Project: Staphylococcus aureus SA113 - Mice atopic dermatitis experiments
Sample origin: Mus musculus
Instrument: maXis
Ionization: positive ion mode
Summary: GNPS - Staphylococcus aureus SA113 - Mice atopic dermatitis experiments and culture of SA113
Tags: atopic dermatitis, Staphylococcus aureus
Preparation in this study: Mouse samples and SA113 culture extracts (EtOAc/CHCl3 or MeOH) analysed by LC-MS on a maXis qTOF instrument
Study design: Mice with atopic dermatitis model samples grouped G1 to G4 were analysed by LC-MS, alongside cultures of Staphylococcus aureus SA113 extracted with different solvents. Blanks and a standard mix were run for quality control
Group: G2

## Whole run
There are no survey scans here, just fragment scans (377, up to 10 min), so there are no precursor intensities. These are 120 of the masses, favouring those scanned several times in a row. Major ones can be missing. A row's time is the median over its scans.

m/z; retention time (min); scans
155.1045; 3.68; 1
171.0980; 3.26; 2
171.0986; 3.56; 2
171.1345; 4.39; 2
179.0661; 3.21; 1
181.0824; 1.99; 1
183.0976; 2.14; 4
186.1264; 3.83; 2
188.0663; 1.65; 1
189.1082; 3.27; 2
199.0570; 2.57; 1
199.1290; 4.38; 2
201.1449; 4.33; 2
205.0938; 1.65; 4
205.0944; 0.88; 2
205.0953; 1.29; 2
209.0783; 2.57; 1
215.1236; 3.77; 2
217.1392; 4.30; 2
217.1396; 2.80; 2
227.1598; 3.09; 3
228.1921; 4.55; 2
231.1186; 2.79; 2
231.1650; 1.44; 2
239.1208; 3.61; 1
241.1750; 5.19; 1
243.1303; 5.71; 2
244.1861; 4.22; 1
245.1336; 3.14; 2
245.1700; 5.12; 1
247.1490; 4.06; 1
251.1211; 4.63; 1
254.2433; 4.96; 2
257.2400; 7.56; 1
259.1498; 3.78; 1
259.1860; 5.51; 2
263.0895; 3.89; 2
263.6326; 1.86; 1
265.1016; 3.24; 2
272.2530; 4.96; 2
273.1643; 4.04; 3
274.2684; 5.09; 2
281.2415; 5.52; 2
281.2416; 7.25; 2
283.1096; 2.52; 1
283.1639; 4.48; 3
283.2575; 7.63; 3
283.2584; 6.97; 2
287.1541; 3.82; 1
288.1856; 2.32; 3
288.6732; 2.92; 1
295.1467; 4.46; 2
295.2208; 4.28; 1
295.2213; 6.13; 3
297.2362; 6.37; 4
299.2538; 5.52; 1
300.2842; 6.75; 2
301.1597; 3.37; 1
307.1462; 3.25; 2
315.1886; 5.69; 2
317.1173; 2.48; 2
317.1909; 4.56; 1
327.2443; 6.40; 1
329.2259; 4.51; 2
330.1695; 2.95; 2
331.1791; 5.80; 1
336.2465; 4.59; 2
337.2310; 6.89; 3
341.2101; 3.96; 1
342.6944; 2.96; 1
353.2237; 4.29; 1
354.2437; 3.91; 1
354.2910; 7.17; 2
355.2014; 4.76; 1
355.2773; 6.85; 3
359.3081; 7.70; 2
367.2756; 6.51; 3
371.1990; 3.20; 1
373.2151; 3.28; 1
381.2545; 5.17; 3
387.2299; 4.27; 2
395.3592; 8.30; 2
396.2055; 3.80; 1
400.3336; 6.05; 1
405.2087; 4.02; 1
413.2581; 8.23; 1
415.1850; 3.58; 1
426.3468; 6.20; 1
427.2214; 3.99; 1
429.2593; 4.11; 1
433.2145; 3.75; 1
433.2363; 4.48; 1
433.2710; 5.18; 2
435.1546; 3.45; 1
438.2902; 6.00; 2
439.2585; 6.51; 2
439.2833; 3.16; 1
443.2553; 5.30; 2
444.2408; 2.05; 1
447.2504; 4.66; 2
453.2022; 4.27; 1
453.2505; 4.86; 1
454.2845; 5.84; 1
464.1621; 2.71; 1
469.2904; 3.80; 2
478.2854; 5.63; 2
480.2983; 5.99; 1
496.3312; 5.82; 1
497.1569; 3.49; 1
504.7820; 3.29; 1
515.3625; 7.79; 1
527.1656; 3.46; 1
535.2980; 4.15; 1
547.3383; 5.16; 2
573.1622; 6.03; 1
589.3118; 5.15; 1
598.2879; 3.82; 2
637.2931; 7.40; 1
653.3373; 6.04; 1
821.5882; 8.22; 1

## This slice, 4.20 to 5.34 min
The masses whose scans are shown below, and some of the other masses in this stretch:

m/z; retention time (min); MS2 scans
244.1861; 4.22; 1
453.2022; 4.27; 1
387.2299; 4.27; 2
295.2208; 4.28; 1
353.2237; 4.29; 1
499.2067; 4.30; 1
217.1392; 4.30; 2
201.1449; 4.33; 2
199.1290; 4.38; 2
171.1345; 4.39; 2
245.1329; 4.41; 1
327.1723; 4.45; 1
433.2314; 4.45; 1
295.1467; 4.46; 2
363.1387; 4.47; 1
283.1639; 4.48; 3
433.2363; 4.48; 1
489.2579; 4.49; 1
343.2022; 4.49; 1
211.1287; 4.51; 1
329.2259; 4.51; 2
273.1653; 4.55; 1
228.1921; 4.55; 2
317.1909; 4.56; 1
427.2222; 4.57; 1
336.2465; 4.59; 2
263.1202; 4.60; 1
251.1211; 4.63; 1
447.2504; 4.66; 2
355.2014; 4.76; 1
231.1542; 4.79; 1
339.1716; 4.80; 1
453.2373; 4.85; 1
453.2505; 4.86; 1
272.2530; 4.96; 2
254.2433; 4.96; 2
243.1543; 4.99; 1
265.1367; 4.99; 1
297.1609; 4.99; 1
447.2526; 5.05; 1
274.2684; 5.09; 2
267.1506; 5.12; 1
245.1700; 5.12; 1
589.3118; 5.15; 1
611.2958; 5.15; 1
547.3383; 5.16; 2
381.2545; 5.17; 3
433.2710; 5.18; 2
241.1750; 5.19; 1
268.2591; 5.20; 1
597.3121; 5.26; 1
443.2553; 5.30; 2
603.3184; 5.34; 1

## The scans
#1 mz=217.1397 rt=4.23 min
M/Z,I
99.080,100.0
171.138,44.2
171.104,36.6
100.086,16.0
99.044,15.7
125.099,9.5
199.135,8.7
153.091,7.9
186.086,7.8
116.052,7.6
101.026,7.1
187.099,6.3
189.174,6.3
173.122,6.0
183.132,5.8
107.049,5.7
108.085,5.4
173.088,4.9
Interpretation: Ion C11H21O4+, likely [M+H]+ of C11H20O4; structure open. A better scan would help confirm this.
Ranked candidates for C11H20O4 [M+H]+: azelaic acid monoethyl ester, CCOC(=O)CCCCCCCC(=O)O (0.17); not listed (0.83)
Fragment ions: 99.044 = C5H7O2+; 99.080 = C6H11O+; 107.049 = C7H7O+; 153.091 = C9H13O2+; 171.104 = C9H15O3+ (loss of C2H6O); 171.138 = C10H19O2+ (loss of CH2O2); 199.135 = C11H19O3+ (loss of H2O)

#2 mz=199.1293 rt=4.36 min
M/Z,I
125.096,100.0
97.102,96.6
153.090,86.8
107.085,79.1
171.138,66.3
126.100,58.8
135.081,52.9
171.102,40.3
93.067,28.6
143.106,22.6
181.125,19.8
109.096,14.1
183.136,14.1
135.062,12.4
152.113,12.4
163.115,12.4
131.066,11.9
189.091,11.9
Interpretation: The ion is C11H19O3+.
Fragment ions: 97.102 = C7H13+; 107.085 = C8H11+ (loss of C3H8O3); 125.096 = C8H13O+ (loss of C3H6O2); 135.081 = C9H11O+; 143.106 = C8H15O2+ (loss of C3H4O); 153.090 = C9H13O2+ (loss of C2H6O); 171.102 = C9H15O3+ (loss of C2H4); 171.138 = C10H19O2+ (loss of CO); 181.125 = C11H17O2+ (loss of H2O)

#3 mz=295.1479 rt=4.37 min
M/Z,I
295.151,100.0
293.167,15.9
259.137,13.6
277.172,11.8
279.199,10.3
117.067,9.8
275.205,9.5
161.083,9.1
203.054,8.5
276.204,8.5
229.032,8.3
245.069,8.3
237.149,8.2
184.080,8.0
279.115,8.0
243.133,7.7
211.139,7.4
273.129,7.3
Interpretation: Best ion formula, uncertain: C14H24NaO5+. Another ion of the same compound would help confirm this.

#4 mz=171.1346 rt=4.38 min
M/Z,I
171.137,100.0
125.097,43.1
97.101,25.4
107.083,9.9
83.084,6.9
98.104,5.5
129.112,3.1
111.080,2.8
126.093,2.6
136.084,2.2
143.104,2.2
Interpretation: Small ions: 97.101 C7H13+. Formula: undetermined. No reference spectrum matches.

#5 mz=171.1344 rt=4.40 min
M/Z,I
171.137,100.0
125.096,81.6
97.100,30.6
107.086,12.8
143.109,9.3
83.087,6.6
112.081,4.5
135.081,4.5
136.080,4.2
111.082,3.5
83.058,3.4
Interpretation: Best ion formula, uncertain: C10H19O2+.
Fragment ions: 83.087 = C6H11+ (loss of C4H8O2); 97.100 = C7H13+ (loss of C3H6O2); 107.086 = C8H11+; 111.082 = C7H11O+ (loss of C3H8O); 125.096 = C8H13O+ (loss of C2H6O); 171.137 = C10H19O2+ (precursor)

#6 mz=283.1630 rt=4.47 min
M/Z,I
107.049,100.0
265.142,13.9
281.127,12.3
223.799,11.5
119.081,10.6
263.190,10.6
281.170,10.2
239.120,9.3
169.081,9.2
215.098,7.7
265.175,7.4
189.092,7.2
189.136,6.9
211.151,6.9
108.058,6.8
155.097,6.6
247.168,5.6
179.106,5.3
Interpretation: Tentative formulas, best first: C14H23N2O4+ 0.08. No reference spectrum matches.

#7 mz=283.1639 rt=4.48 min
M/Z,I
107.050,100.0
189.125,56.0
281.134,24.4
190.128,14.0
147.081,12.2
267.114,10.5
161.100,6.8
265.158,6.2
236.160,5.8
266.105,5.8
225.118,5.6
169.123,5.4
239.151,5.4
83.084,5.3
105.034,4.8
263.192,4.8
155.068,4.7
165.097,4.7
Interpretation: Tentative formulas, best first: C14H23N2O4+ 0.13. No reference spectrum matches.

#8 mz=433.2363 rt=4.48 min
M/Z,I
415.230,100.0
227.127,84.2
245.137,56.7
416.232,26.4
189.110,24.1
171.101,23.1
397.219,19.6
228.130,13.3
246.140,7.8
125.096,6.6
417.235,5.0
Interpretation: Best ion formula, uncertain: C21H37O9+.
Fragment ions: 125.096 = C8H13O+; 171.101 = C9H15O3+; 227.127 = C12H19O4+; 245.137 = C12H21O5+; 397.219 = C21H33O7+ (loss of 2 H2O); 415.230 = C21H35O8+ (loss of H2O)

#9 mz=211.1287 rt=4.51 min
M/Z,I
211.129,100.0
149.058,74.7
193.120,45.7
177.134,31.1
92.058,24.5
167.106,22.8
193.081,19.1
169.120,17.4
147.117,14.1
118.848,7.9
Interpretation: Neutral losses: H2O to 193.120, C2H2O to 169.120. Formula: undetermined. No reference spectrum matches.

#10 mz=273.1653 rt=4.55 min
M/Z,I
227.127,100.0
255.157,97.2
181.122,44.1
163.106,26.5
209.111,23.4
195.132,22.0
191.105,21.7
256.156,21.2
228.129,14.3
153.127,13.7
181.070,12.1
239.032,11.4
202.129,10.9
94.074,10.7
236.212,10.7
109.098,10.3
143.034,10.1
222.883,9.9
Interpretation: Ion C14H25O5+, likely [M+H]+ of C14H24O5; structure open. A better scan would help confirm this.
Fragment ions: 143.034 = C6H7O4+; 153.127 = C10H17O+; 181.122 = C11H17O2+ (loss of C3H8O3); 191.105 = C12H15O2+; 227.127 = C12H19O4+ (loss of C2H6O); 255.157 = C14H23O4+ (loss of H2O)

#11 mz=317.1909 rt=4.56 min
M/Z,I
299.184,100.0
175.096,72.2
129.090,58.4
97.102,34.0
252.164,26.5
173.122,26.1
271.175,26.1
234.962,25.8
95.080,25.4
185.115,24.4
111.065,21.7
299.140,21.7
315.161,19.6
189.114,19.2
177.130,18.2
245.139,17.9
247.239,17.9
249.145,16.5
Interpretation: Neutral losses: H2O to 299.184. Small ions: 111.065 C4H7N4+, 97.102 C7H13+. Tentative formulas, best first: C12H25N6O4+ 0.09. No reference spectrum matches.

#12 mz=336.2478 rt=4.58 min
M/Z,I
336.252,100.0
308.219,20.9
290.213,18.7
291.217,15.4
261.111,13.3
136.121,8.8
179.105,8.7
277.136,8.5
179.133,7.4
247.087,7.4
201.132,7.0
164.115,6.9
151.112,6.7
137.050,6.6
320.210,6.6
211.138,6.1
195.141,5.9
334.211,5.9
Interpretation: Neutral losses: C2H4 to 308.219. Formula: undetermined. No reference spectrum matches.

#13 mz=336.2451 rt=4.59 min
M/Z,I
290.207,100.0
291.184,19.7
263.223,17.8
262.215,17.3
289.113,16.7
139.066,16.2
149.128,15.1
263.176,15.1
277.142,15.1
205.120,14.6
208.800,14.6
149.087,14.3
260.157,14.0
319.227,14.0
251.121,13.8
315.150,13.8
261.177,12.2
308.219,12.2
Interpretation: Neutral losses: C2H4 to 308.219, C2H6O to 290.207. Small ions: 149.128 C6H17N2O2+. Formula: undetermined. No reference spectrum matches.

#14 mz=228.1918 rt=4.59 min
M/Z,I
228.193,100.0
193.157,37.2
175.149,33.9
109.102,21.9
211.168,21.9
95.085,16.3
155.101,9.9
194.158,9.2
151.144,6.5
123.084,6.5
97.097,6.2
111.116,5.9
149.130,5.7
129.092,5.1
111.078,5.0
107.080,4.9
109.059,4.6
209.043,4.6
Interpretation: Neutral losses: NH3 to 211.168, H2O + NH3 to 193.157. Formula: undetermined. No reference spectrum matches.

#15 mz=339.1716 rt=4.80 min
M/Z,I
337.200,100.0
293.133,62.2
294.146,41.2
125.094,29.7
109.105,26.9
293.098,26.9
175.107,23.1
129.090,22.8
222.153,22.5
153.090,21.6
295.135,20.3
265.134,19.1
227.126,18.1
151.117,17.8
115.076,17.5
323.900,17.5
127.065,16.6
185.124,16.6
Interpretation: Neutral losses: C2H6O to 293.133. Formula: undetermined. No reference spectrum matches.

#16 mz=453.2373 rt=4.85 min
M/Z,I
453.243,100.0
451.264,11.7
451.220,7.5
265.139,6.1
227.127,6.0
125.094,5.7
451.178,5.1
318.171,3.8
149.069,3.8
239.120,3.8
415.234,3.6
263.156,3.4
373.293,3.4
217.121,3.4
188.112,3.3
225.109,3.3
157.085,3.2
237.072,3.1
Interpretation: Formula: undetermined. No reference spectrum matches.

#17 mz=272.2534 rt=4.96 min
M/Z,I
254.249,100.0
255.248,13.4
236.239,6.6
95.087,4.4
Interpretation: Ion C16H34NO2+, likely [M+H]+ of C16H33NO2; structure open.
Fragment ions: 95.087 = C7H11+; 236.239 = C16H30N+ (loss of 2 H2O); 254.249 = C16H32NO+ (loss of H2O)

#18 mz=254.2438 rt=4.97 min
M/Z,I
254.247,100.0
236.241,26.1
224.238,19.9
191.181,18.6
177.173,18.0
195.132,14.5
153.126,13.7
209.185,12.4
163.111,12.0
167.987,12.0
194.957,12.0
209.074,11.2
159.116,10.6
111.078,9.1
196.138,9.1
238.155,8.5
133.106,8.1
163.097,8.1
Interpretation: Best ion formula, uncertain: C16H32NO+. Another ion of the same compound would help confirm this.

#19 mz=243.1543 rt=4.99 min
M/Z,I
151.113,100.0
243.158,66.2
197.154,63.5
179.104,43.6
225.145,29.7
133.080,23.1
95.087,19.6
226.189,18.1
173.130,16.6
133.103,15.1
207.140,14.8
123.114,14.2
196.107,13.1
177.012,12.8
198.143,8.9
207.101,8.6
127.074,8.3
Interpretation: Neutral losses: H2O to 225.145. Small ions: 151.113 C10H15O+, 95.087 C7H11+. Formula: undetermined. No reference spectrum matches.

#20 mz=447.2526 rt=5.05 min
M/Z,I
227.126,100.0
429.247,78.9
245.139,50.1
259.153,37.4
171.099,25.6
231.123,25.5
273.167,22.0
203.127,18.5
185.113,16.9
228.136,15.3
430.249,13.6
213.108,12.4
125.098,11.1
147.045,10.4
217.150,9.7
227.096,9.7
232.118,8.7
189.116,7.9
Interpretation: Neutral losses: H2O to 429.247. Small ions: 125.098 C8H13O+. Formula: undetermined. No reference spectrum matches.

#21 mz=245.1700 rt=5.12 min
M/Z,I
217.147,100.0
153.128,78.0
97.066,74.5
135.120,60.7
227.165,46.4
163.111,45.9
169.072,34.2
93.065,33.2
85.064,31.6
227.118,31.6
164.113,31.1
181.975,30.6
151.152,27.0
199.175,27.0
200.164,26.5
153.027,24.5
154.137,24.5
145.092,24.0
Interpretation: Formula: undetermined. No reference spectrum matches.

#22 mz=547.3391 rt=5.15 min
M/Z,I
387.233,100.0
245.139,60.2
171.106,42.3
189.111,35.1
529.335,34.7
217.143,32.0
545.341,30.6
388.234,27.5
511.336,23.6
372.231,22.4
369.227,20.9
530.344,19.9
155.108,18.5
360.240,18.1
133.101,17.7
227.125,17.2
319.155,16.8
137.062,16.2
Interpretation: Neutral losses: H2O to 529.335. Small ions: 155.108 C9H15O2+. Tentative formulas, best first: C27H51N2O7S+ 0.14. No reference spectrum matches.

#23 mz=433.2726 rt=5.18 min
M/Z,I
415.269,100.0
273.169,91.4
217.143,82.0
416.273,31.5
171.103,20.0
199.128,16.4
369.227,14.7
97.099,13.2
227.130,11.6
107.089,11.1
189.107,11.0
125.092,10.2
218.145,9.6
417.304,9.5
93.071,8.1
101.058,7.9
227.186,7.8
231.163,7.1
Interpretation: Best ion formula, uncertain: C25H33N6O+. A better scan would help confirm this.

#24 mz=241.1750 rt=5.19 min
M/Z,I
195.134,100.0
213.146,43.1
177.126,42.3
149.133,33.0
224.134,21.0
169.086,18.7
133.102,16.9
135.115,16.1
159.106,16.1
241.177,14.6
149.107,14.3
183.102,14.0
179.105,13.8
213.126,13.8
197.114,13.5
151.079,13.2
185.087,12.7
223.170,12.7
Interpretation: Neutral losses: C2H4 to 213.146, C2H6O to 195.134. Formula: undetermined. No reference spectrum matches.

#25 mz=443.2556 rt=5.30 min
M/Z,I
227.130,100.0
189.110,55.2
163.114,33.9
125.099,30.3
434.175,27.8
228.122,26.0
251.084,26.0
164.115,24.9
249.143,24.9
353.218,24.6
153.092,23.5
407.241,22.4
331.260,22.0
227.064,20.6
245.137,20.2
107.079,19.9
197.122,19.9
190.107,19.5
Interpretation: Neutral losses: 2 H2O to 407.241. Formula: undetermined. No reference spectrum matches.

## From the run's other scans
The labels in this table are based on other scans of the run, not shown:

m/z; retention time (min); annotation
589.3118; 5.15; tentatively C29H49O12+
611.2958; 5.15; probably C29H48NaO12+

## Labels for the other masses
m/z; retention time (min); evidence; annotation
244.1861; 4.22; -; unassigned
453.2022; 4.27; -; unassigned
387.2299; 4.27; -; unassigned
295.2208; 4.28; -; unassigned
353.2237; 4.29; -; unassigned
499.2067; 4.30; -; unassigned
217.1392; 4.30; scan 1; probably C11H20O4 [M+H]+
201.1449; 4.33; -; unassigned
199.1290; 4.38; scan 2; C11H19O3+
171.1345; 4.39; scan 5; tentatively C10H19O2+
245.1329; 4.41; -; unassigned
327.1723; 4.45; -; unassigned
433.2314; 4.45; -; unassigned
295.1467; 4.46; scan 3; tentatively C14H24NaO5+
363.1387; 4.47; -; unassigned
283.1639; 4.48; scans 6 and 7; unassigned
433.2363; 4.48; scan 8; tentatively C21H37O9+
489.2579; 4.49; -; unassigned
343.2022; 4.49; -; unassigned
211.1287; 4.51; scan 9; unassigned
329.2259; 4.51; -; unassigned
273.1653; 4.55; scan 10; probably C14H24O5 [M+H]+
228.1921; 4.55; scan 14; unassigned
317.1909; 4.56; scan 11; unassigned
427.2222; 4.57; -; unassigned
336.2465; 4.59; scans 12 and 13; unassigned
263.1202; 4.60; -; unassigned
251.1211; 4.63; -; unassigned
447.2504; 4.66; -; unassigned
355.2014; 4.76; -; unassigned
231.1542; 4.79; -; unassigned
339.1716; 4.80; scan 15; unassigned
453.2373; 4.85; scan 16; unassigned
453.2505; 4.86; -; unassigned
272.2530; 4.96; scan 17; probably C16H33NO2 [M+H]+
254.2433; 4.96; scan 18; tentatively C16H32NO+
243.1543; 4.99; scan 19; unassigned
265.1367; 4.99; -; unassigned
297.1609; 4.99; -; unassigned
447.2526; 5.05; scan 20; unassigned
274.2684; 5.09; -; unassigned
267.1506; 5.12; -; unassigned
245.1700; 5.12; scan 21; unassigned
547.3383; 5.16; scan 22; unassigned
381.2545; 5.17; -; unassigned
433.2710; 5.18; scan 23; tentatively C25H33N6O+
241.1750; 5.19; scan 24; unassigned
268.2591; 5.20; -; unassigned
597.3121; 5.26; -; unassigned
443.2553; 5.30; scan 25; unassigned
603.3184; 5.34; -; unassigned